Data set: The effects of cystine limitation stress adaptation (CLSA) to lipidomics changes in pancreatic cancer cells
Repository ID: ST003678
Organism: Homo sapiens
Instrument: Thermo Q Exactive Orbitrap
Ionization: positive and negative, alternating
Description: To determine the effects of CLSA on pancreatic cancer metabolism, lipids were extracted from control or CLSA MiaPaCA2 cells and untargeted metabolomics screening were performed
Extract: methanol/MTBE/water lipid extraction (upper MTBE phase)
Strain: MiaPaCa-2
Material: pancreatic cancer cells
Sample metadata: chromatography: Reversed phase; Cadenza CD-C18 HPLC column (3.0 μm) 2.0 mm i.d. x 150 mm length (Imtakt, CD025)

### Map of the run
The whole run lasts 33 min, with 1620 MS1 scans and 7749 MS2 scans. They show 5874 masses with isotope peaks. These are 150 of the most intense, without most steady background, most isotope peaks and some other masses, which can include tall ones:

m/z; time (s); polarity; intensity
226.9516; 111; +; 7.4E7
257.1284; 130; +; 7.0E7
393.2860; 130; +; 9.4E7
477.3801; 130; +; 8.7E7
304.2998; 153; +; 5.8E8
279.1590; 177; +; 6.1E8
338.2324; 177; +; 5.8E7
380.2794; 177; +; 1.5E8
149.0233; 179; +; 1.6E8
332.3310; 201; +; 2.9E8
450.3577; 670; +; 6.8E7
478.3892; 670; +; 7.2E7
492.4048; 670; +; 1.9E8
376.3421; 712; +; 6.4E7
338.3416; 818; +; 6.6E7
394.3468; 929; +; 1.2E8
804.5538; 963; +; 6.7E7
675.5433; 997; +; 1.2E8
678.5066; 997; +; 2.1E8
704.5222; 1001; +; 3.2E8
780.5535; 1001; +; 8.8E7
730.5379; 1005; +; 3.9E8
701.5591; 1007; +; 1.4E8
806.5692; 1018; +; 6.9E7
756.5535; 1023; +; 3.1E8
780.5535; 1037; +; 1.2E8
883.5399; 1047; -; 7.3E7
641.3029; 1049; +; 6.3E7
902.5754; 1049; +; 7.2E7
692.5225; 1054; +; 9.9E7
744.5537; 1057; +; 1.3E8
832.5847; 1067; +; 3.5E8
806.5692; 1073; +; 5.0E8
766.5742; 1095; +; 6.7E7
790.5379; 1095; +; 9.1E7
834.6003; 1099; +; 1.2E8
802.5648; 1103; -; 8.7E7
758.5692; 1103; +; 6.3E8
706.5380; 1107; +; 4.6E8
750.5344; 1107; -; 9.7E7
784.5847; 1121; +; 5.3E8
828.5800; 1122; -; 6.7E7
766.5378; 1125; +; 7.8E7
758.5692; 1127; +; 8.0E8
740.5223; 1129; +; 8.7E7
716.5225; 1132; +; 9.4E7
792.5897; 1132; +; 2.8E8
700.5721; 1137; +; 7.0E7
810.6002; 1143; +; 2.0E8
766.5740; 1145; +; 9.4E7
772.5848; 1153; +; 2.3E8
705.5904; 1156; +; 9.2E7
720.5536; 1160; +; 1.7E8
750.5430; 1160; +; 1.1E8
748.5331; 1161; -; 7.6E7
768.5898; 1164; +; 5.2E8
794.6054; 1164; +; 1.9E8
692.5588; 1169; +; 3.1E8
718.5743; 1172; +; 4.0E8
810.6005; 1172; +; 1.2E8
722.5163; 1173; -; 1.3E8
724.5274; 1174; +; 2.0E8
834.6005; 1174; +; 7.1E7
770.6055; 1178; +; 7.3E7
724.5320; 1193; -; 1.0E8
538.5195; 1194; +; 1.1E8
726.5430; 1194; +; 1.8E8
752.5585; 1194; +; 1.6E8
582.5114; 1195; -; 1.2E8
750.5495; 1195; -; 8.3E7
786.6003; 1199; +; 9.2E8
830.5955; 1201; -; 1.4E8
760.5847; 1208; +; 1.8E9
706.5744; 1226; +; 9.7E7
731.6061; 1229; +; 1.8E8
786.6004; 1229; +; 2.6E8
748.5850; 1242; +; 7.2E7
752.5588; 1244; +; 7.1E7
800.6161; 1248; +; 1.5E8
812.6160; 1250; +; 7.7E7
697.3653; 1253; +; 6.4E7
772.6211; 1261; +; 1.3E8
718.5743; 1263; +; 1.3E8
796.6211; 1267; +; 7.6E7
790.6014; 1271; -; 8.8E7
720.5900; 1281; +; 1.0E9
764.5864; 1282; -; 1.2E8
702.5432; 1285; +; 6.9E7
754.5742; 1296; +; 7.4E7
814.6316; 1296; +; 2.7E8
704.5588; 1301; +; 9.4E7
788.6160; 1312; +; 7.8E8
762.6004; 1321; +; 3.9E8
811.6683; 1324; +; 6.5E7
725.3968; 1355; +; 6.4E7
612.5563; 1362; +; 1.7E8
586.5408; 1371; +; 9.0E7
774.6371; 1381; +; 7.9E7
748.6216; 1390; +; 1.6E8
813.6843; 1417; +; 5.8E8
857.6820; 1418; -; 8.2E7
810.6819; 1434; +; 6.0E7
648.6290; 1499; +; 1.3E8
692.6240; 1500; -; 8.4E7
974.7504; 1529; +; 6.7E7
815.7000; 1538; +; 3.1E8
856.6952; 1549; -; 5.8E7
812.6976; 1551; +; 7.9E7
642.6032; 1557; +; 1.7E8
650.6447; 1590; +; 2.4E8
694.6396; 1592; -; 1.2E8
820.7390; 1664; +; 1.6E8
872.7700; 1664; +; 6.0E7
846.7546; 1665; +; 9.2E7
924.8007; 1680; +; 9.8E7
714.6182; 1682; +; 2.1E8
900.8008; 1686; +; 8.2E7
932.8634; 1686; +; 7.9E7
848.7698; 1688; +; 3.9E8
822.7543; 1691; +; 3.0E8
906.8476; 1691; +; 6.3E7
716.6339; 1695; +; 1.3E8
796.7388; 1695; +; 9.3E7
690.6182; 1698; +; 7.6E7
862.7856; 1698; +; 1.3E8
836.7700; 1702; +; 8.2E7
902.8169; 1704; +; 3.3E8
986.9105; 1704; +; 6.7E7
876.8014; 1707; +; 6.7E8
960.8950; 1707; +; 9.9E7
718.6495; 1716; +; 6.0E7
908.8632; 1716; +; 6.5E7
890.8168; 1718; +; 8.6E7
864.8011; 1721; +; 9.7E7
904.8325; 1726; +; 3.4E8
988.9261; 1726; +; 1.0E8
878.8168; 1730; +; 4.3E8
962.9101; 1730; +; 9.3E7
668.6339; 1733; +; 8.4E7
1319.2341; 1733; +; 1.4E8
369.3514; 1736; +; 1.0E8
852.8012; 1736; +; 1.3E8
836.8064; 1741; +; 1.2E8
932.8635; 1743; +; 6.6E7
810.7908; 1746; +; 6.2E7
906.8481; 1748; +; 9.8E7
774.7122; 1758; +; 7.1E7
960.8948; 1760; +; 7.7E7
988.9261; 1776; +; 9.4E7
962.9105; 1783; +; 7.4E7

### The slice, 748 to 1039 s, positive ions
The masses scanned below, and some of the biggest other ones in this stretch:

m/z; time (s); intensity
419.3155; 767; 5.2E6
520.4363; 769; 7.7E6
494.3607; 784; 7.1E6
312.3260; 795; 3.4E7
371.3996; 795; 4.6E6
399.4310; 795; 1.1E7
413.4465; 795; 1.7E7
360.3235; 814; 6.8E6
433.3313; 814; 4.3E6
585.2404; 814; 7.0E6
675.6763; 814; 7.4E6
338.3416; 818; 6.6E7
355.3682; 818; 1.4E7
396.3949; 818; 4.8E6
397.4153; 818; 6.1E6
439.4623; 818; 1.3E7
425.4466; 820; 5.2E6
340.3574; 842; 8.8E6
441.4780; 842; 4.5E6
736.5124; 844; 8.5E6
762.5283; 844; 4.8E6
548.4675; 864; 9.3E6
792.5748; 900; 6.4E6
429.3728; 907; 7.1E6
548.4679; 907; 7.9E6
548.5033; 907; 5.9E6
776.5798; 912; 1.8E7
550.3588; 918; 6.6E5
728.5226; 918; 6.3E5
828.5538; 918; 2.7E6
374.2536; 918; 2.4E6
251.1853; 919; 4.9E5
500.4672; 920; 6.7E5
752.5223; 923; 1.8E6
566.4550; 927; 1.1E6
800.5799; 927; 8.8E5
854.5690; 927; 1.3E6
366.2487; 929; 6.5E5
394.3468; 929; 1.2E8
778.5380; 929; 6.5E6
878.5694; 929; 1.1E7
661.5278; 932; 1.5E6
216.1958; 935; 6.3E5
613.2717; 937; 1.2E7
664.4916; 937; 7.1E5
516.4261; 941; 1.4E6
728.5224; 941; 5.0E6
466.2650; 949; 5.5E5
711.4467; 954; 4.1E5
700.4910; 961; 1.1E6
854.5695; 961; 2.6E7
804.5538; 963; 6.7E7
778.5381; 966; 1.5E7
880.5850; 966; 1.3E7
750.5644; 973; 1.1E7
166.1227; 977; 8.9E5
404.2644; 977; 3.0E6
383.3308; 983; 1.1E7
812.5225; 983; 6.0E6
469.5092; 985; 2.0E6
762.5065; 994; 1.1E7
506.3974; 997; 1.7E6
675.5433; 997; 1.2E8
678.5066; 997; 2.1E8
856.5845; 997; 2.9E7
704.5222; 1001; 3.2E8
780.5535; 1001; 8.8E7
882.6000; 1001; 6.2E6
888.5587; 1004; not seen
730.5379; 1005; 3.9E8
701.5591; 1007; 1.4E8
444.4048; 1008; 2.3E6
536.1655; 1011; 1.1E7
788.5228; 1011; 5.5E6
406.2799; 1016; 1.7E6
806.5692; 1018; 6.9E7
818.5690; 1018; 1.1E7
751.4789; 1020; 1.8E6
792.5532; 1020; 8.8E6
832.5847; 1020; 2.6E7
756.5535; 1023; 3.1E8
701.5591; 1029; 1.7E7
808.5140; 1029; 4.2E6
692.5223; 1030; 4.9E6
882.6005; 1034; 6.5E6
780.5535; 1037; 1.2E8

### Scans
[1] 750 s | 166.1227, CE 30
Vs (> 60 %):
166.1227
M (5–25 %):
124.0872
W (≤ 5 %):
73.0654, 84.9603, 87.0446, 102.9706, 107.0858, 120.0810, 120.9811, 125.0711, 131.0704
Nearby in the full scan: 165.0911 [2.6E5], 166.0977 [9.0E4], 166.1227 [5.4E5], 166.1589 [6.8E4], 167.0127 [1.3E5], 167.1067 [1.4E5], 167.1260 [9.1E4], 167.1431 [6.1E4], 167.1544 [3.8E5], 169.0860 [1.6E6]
Ion formula probably C10H16NO+. The call may need more than this one scan.

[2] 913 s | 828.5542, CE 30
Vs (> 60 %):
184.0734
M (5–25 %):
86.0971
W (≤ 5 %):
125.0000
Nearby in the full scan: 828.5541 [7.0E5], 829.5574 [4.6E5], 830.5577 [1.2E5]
phosphatidylcholine; PC 40:9; C48H78NO8P; [M+H]+. Sum composition; the individual chains are not resolved.
Peaks:
m/z 184.0734 C5H15NO4P+
m/z 86.0971 C5H12N+

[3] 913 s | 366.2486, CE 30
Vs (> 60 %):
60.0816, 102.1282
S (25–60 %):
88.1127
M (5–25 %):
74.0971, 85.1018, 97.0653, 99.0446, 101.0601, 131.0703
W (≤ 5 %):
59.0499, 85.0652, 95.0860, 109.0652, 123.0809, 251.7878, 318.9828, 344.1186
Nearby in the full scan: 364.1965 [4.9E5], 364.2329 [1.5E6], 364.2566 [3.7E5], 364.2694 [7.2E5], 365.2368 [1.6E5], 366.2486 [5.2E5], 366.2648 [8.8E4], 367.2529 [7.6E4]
Ion formula probably C17H36NO7+. (p = 0.79).
Peaks:
m/z 131.0703 C6H11O3+
m/z 123.0809 C8H11O+
m/z 101.0601 C5H9O2+
m/z 99.0446 C5H7O2+
m/z 97.0653 C6H9O+
m/z 85.1018 C6H13+

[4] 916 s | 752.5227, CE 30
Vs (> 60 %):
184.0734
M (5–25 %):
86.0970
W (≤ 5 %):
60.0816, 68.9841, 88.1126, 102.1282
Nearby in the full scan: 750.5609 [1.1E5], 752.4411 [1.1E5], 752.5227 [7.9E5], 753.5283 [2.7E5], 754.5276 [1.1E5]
phosphatidylcholine; PC 34:5; C42H74NO8P; [M+H]+.
Peaks:
m/z 184.0734 C5H15NO4P+
m/z 102.1282 C6H16N+
m/z 86.0970 C5H12N+

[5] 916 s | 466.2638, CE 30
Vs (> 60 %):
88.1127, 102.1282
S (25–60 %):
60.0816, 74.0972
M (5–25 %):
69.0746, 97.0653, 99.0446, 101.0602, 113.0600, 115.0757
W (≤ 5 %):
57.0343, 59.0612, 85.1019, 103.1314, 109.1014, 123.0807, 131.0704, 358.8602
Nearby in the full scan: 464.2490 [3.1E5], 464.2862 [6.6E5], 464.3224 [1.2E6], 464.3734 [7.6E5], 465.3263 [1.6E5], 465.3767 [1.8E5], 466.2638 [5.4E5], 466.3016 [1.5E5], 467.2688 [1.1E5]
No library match. Candidate ion formulas, none certain: C21H40NO10+, score 0.47. Fragments with one fitting formula: 115.0757 C6H11O2+, 113.0600 C6H9O2+, 102.1282 C6H16N+, 101.0602 C5H9O2+, 99.0446 C5H7O2+, 97.0653 C6H9O+, 88.1127 C5H14N+, 74.0972 C4H12N+.

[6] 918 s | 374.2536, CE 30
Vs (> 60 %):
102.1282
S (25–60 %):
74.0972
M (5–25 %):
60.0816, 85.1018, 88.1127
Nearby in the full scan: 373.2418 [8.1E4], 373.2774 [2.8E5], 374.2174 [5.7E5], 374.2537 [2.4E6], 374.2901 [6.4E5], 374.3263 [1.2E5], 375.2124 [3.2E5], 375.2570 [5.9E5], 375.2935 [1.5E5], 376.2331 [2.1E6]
Ion formula probably C19H36NO6+. (p = 0.62).
Peaks:
m/z 102.1282 C6H16N+
m/z 88.1127 C5H14N+
m/z 85.1018 C6H13+
m/z 74.0972 C4H12N+
m/z 60.0816 C3H10N+

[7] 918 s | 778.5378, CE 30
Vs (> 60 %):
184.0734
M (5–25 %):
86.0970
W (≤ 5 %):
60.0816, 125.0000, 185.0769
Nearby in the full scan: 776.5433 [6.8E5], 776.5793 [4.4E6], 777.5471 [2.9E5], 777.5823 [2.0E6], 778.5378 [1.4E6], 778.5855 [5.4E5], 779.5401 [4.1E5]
Lipid: PC 36:6 (C44H76NO8P, [M+H]+). Sum composition; the individual chains are not resolved.
Peaks:
m/z 184.0734 C5H15NO4P+
m/z 86.0970 C5H12N+

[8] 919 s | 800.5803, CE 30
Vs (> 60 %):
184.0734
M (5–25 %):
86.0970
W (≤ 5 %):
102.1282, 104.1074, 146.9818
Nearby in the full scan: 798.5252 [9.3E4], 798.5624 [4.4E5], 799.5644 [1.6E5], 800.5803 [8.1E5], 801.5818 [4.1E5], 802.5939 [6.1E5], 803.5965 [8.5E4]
Ion formula probably C44H83NO9P+. (p = 0.88). Class: Glycerophospholipids.
Peaks:
m/z 184.0734 C5H15NO4P+
m/z 86.0970 C5H12N+

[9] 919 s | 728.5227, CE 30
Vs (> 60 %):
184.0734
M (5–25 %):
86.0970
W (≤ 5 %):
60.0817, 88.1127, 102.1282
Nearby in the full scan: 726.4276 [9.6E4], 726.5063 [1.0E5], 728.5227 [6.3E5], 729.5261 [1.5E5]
PC 32:3, C40H74NO8P, [M+H]+; phosphatidylcholine by its class-specific fragments.
Peaks:
m/z 184.0734 C5H15NO4P+
m/z 102.1282 C6H16N+
m/z 86.0970 C5H12N+

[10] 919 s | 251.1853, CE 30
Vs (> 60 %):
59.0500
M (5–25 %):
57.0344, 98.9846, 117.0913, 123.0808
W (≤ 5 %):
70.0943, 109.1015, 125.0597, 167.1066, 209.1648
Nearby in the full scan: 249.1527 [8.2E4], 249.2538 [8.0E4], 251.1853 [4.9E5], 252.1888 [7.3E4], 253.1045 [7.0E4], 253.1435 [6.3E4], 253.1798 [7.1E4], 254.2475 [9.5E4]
Tentatively Tetrapropylene glycol, CC(O)COC(C)COC(C)COC(C)CO or a related isomer (C12H26O5, [M+H]+). (p = 0.51). Class: Organooxygen compounds.
Chance of each structure for C12H26O5 [M+H]+:
Tetrapropylene glycol, CC(O)COC(C)COC(C)COC(C)CO: 0.32
CC(O)COCC(C)OC(C)COCC(C)O: 0.07
1-[2-[2-(2-hydroxypropoxy)propoxy]propoxy]propan-2-ol, CC(O)COCC(C)OCC(C)OCC(C)O: 0.06
3-[3-[3-(3-hydroxypropoxy)propoxy]propoxy]propan-1-ol, OCCCOCCCOCCCOCCCO: 0.04
something else: 0.51
Peaks:
m/z 123.0808 C8H11O+
m/z 117.0913 C6H13O2+
m/z 59.0500 C3H7O+
m/z 57.0344 C3H5O+

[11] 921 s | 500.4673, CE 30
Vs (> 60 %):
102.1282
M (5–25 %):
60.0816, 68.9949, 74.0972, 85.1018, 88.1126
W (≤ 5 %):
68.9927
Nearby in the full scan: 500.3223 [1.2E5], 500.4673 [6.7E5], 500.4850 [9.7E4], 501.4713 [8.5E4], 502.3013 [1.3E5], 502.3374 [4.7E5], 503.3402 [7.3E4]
Level 4: C30H62NO4+.
Peaks:
m/z 102.1282 C6H16N+
m/z 88.1126 C5H14N+
m/z 85.1018 C6H13+
m/z 74.0972 C4H12N+
m/z 60.0816 C3H10N+

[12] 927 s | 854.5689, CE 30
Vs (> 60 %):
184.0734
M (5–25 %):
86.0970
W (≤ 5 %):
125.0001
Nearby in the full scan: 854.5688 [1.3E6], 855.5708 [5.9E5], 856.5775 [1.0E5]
Lipid PC 42:10 (C50H80NO8P, [M+H]+); chains and positions are not fixed. (p = 0.99).
Peaks:
m/z 184.0734 C5H15NO4P+
m/z 86.0970 C5H12N+

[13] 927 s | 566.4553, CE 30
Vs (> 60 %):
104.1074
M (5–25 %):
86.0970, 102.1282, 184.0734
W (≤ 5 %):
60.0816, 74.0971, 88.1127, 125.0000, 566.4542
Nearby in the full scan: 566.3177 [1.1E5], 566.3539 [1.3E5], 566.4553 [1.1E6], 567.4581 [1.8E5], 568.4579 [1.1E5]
The ion is C30H65NO6P+. (p = 1.00). Class: Glycerophospholipids.
Peaks:
m/z 566.4542 C30H65NO6P+ precursor
m/z 184.0734 C5H15NO4P+
m/z 104.1074 C5H14NO+
m/z 102.1282 C6H16N+
m/z 86.0970 C5H12N+
m/z 60.0816 C3H10N+

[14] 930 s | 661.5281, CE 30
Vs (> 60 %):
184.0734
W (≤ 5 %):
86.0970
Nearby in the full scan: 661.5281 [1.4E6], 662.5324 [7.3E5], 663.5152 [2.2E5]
Fragments are those of a sphingomyelin. Mass fits SM 31:1;O2, C36H73N2O6P, as [M+H]+. Sum composition; the individual chains are not resolved.
Peaks:
m/z 184.0734 C5H15NO4P+
m/z 86.0970 C5H12N+

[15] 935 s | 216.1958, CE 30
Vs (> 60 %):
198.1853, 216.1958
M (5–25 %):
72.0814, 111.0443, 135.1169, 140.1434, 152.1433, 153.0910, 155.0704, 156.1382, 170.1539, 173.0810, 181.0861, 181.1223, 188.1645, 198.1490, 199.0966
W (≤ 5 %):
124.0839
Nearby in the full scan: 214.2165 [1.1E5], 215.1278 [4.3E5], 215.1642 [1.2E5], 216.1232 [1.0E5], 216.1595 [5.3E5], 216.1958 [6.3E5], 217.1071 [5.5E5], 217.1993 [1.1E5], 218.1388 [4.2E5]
Ion C12H26NO2+, likely [M+H]+ of C12H25NO2; structure open. (p = 0.81).
Peaks:
m/z 216.1958 C12H26NO2+ precursor
m/z 198.1853 C12H24NO+
m/z 188.1645 C10H22NO2+
m/z 170.1539 C10H20NO+
m/z 156.1382 C9H18NO+
m/z 152.1433 C10H18N+
m/z 140.1434 C9H18N+
m/z 135.1169 C10H15+
m/z 72.0814 C4H10N+

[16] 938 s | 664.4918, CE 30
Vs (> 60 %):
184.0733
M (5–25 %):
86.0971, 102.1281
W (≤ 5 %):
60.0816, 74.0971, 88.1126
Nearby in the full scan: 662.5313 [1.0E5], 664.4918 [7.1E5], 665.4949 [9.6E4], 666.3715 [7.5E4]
Fragments are those of a phosphatidylcholine. Mass fits PC 27:0, C35H70NO8P, as [M+H]+. Sum composition; the individual chains are not resolved.
Peaks:
m/z 184.0733 C5H15NO4P+
m/z 102.1281 C6H16N+
m/z 86.0971 C5H12N+
m/z 60.0816 C3H10N+

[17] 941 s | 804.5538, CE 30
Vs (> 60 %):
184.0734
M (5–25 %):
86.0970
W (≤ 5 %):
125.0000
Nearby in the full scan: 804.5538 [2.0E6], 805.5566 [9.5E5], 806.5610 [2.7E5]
Ion C46H79NO8P+, likely [M+H]+ of C46H78NO8P; structure open. (p = 0.99). Class: Glycerophospholipids.
Peaks:
m/z 184.0734 C5H15NO4P+
m/z 86.0970 C5H12N+

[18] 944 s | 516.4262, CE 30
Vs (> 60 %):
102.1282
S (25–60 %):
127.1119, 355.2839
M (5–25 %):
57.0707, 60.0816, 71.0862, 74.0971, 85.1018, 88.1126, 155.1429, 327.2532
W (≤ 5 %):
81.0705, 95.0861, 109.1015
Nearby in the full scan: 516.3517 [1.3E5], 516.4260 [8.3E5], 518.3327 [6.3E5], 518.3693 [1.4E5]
The ion is C29H58NO6+. (p = 1.00). Class: Glycerolipids.
Peaks:
m/z 355.2839 C21H39O4+
m/z 327.2532 C19H35O4+
m/z 155.1429 C10H19O+
m/z 127.1119 C8H15O+
m/z 109.1015 C8H13+
m/z 85.1018 C6H13+
m/z 71.0862 C5H11+
m/z 57.0707 C4H9+

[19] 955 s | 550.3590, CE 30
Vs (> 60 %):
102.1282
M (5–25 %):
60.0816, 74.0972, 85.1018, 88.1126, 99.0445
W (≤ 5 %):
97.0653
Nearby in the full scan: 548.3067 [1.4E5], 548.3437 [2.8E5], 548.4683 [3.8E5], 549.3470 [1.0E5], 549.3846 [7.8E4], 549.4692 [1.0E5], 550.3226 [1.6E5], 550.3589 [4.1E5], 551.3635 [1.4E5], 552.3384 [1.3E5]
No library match. Candidate ion formulas, none certain: C27H52NO10+, score 0.81. Assuming C27H52NO10+: fragment formulas: 99.0445 C5H7O2+, 85.1018 C6H13+.

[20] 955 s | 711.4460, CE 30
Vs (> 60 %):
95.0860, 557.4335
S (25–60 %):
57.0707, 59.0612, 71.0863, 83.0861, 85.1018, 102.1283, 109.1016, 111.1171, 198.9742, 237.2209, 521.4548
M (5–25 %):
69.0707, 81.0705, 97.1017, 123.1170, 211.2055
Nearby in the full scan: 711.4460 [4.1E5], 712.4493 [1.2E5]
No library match. Candidate ion formulas, none certain: C36H64N4O8P+, score 0.13. Fragments with one fitting formula: 123.1170 C9H15+, 111.1171 C8H15+, 109.1016 C8H13+, 102.1283 C6H16N+, 97.1017 C7H13+, 95.0860 C7H11+, 85.1018 C6H13+, 83.0861 C6H11+, 81.0705 C6H9+, 71.0863 C5H11+.

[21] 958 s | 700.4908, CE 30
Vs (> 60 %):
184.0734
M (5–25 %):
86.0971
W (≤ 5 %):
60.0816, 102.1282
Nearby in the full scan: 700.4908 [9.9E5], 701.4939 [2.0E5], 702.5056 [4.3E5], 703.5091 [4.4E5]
Likely the lipid PC 30:3 (C38H70NO8P, [M+H]+). (p = 0.81).
Peaks:
m/z 184.0734 C5H15NO4P+
m/z 86.0971 C5H12N+

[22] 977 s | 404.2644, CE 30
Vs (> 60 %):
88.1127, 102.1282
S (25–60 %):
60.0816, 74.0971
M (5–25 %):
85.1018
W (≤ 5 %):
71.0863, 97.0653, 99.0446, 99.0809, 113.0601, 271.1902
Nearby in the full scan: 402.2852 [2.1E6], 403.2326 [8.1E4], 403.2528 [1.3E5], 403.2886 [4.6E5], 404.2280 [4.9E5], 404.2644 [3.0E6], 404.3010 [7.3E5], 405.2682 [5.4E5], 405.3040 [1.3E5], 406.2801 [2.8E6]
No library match. No confident formula. Fragments with one fitting formula: 102.1282 C6H16N+, 88.1127 C5H14N+, 85.1018 C6H13+, 74.0971 C4H12N+.

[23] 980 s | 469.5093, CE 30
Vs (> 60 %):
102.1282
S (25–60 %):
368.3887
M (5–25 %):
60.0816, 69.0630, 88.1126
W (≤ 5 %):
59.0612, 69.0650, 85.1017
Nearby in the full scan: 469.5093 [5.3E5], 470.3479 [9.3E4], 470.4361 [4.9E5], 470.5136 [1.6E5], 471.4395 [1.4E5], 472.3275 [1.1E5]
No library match. Candidate ion formulas, none certain: C30H65N2O+, score 0.87. Top candidate: [M+H]+ of C30H64N2O. Assuming C30H65N2O+: peaks explained: 368.3887 C24H50NO+, 102.1282 C6H16N+, 88.1126 C5H14N+, 60.0816 C3H10N+.

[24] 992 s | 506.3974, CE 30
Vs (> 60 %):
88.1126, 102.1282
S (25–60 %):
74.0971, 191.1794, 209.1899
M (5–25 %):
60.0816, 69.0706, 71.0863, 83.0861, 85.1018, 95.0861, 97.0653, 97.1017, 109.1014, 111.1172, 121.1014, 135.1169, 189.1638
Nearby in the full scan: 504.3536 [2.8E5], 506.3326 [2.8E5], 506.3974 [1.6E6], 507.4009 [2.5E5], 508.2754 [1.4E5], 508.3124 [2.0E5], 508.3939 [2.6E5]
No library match. Candidate ion formulas, none certain: C34H52NO2+, score 0.32. Fragments with one fitting formula: 135.1169 C10H15+, 121.1014 C9H13+, 111.1172 C8H15+, 109.1014 C8H13+, 102.1282 C6H16N+, 97.1017 C7H13+, 97.0653 C6H9O+, 95.0861 C7H11+, 88.1126 C5H14N+, 85.1018 C6H13+, 83.0861 C6H11+, 74.0971 C4H12N+, 71.0863 C5H11+, 69.0706 C5H9+.

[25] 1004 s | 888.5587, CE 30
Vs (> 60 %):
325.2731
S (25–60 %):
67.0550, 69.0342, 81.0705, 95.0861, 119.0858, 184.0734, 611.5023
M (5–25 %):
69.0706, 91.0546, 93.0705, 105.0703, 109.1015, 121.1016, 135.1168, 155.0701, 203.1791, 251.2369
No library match. No confident formula. Fragments with one fitting formula: 135.1168 C10H15+, 121.1016 C9H13+, 119.0858 C9H11+, 109.1015 C8H13+, 105.0703 C8H9+, 95.0861 C7H11+, 93.0705 C7H9+, 91.0546 C7H7+, 81.0705 C6H9+, 69.0706 C5H9+, 69.0342 C4H5O+.

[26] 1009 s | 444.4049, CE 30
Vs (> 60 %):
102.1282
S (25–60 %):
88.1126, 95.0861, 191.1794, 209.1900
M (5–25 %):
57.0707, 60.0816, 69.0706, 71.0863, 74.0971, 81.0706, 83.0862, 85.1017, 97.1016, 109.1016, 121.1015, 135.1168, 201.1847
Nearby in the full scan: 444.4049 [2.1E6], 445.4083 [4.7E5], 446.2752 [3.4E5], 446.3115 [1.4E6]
Ion formula probably C26H54NO4+. (p = 0.80). Class: Fatty Acyls.
Peaks:
m/z 209.1900 C14H25O+
m/z 201.1847 C12H25O2+
m/z 191.1794 C14H23+
m/z 135.1168 C10H15+
m/z 121.1015 C9H13+
m/z 109.1016 C8H13+
m/z 97.1016 C7H13+
m/z 95.0861 C7H11+
m/z 85.1017 C6H13+
m/z 83.0862 C6H11+
m/z 81.0706 C6H9+
m/z 71.0863 C5H11+
m/z 69.0706 C5H9+
m/z 57.0707 C4H9+

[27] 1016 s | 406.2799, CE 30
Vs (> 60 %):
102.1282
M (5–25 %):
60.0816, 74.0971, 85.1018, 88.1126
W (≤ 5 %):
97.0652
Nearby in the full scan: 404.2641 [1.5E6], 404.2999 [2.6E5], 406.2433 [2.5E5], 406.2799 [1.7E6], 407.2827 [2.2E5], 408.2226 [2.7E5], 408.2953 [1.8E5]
Ion formula probably C20H40NO7+. Another ion of the same compound would help confirm this. (p = 0.71).
Peaks:
m/z 102.1282 C6H16N+
m/z 88.1126 C5H14N+
m/z 85.1018 C6H13+
m/z 74.0971 C4H12N+
m/z 60.0816 C3H10N+

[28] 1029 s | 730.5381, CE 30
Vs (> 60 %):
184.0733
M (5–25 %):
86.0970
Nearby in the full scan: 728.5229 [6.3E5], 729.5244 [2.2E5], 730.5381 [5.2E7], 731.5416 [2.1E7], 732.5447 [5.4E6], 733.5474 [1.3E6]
phosphatidylcholine; PC 32:2; C40H76NO8P; [M+H]+.
Peaks:
m/z 184.0733 C5H15NO4P+
m/z 86.0970 C5H12N+

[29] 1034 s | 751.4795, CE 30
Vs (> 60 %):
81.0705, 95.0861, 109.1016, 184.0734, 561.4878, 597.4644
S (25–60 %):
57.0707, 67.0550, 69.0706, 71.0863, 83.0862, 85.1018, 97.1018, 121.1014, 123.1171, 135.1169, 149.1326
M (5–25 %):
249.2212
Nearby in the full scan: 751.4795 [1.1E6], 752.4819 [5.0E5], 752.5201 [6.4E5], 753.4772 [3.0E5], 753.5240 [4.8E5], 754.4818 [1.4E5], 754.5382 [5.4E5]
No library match. Candidate ion formulas, none certain: C45H67O9+, score 0.34. Fragments with one fitting formula: 149.1326 C11H17+, 135.1169 C10H15+, 123.1171 C9H15+, 121.1014 C9H13+, 109.1016 C8H13+, 97.1018 C7H13+, 95.0861 C7H11+, 85.1018 C6H13+, 83.0862 C6H11+, 81.0705 C6H9+, 71.0863 C5H11+, 69.0706 C5H9+, 67.0550 C5H7+.

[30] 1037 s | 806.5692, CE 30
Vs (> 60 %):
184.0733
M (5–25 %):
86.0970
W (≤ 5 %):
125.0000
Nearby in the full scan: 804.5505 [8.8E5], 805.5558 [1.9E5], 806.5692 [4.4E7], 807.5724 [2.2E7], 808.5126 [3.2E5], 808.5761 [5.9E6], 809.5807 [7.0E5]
Lipid PC 38:6 (C46H80NO8P, [M+H]+); chains and positions are not fixed. (p = 0.97).
Peaks:
m/z 184.0733 C5H15NO4P+
m/z 86.0970 C5H12N+

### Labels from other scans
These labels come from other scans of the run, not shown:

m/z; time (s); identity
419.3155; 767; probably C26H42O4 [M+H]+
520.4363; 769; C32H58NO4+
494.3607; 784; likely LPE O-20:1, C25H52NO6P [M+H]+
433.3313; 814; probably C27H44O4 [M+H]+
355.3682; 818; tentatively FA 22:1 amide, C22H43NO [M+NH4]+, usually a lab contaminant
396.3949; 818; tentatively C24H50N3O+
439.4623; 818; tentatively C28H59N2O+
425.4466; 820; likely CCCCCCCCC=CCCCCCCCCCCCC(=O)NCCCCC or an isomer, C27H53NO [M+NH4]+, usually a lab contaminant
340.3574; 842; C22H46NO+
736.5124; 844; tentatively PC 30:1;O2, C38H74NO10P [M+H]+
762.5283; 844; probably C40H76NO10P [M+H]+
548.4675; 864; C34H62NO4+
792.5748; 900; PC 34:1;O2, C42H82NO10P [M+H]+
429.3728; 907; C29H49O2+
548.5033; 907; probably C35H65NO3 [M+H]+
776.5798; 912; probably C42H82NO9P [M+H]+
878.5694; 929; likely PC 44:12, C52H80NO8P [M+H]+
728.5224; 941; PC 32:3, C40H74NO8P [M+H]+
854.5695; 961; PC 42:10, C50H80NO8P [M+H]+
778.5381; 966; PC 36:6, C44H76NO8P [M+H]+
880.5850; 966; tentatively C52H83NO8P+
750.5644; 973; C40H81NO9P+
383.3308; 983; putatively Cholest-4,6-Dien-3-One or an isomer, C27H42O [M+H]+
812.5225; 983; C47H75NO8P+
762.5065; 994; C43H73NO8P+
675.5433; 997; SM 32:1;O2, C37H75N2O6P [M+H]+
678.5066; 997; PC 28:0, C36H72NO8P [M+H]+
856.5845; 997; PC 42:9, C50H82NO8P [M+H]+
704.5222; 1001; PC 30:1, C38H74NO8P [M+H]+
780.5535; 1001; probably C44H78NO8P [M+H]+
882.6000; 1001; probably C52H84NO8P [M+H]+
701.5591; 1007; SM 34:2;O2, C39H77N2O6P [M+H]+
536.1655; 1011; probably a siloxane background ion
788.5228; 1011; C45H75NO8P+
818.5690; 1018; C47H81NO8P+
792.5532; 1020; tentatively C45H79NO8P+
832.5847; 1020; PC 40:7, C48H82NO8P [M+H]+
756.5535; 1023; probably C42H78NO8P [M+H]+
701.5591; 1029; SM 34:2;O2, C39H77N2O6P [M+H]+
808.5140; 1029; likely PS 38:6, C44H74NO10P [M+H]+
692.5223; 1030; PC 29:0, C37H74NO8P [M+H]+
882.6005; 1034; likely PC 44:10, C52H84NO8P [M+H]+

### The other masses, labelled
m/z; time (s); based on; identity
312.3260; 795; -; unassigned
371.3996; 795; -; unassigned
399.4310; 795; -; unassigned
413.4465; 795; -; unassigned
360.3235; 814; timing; probably [M+Na]+ of the molecule that gives 355.3682 (tentatively FA 22:1 amide), usually a lab contaminant
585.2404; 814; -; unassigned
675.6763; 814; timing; probably [2M+H]+ of the molecule that gives 355.3682 (tentatively FA 22:1 amide), usually a lab contaminant
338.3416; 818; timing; probably [M+H]+ of the molecule that gives 355.3682 (tentatively FA 22:1 amide), usually a lab contaminant
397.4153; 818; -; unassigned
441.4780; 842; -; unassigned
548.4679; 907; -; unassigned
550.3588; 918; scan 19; unassigned
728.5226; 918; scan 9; PC 32:3, C40H74NO8P [M+H]+
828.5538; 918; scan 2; PC 40:9, C48H78NO8P [M+H]+
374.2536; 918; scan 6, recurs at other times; tentatively C19H36NO6+ (perhaps background, or a peak's tail)
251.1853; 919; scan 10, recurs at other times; tentatively Tetrapropylene glycol or an isomer, C12H26O5 [M+H]+, usually a lab contaminant (perhaps background, or a peak's tail)
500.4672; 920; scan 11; C30H62NO4+
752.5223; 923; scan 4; PC 34:5, C42H74NO8P [M+H]+
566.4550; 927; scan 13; C30H65NO6P+
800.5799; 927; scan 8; tentatively C44H83NO9P+
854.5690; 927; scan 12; PC 42:10, C50H80NO8P [M+H]+
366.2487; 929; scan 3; tentatively C17H36NO7+
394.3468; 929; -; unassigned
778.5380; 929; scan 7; PC 36:6, C44H76NO8P [M+H]+
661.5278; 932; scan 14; SM 31:1;O2, C36H73N2O6P [M+H]+
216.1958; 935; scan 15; probably C12H25NO2 [M+H]+
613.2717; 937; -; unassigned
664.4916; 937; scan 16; PC 27:0, C35H70NO8P [M+H]+
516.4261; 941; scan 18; C29H58NO6+
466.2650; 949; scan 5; unassigned
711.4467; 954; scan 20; unassigned
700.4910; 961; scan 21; likely PC 30:3, C38H70NO8P [M+H]+
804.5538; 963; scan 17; probably C46H78NO8P [M+H]+
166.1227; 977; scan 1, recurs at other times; tentatively C10H16NO+ (perhaps background, or a peak's tail)
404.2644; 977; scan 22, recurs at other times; unassigned (perhaps background, or a peak's tail)
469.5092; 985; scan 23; unassigned
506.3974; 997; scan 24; unassigned
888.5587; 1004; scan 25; unassigned
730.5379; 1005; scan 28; PC 32:2, C40H76NO8P [M+H]+
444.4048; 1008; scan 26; tentatively C26H54NO4+
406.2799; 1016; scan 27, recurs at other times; tentatively C20H40NO7+ (perhaps background, or a peak's tail)
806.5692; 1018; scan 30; PC 38:6, C46H80NO8P [M+H]+
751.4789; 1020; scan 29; unassigned
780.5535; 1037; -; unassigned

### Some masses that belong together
- At 818 s, 4 masses probably come from one molecule, tentatively FA 22:1 amide (C22H43NO), usually a lab contaminant: 355.3682 [M+NH4]+, 338.3416 [M+H]+, 360.3235 [M+Na]+ and 675.6763 [2M+H]+.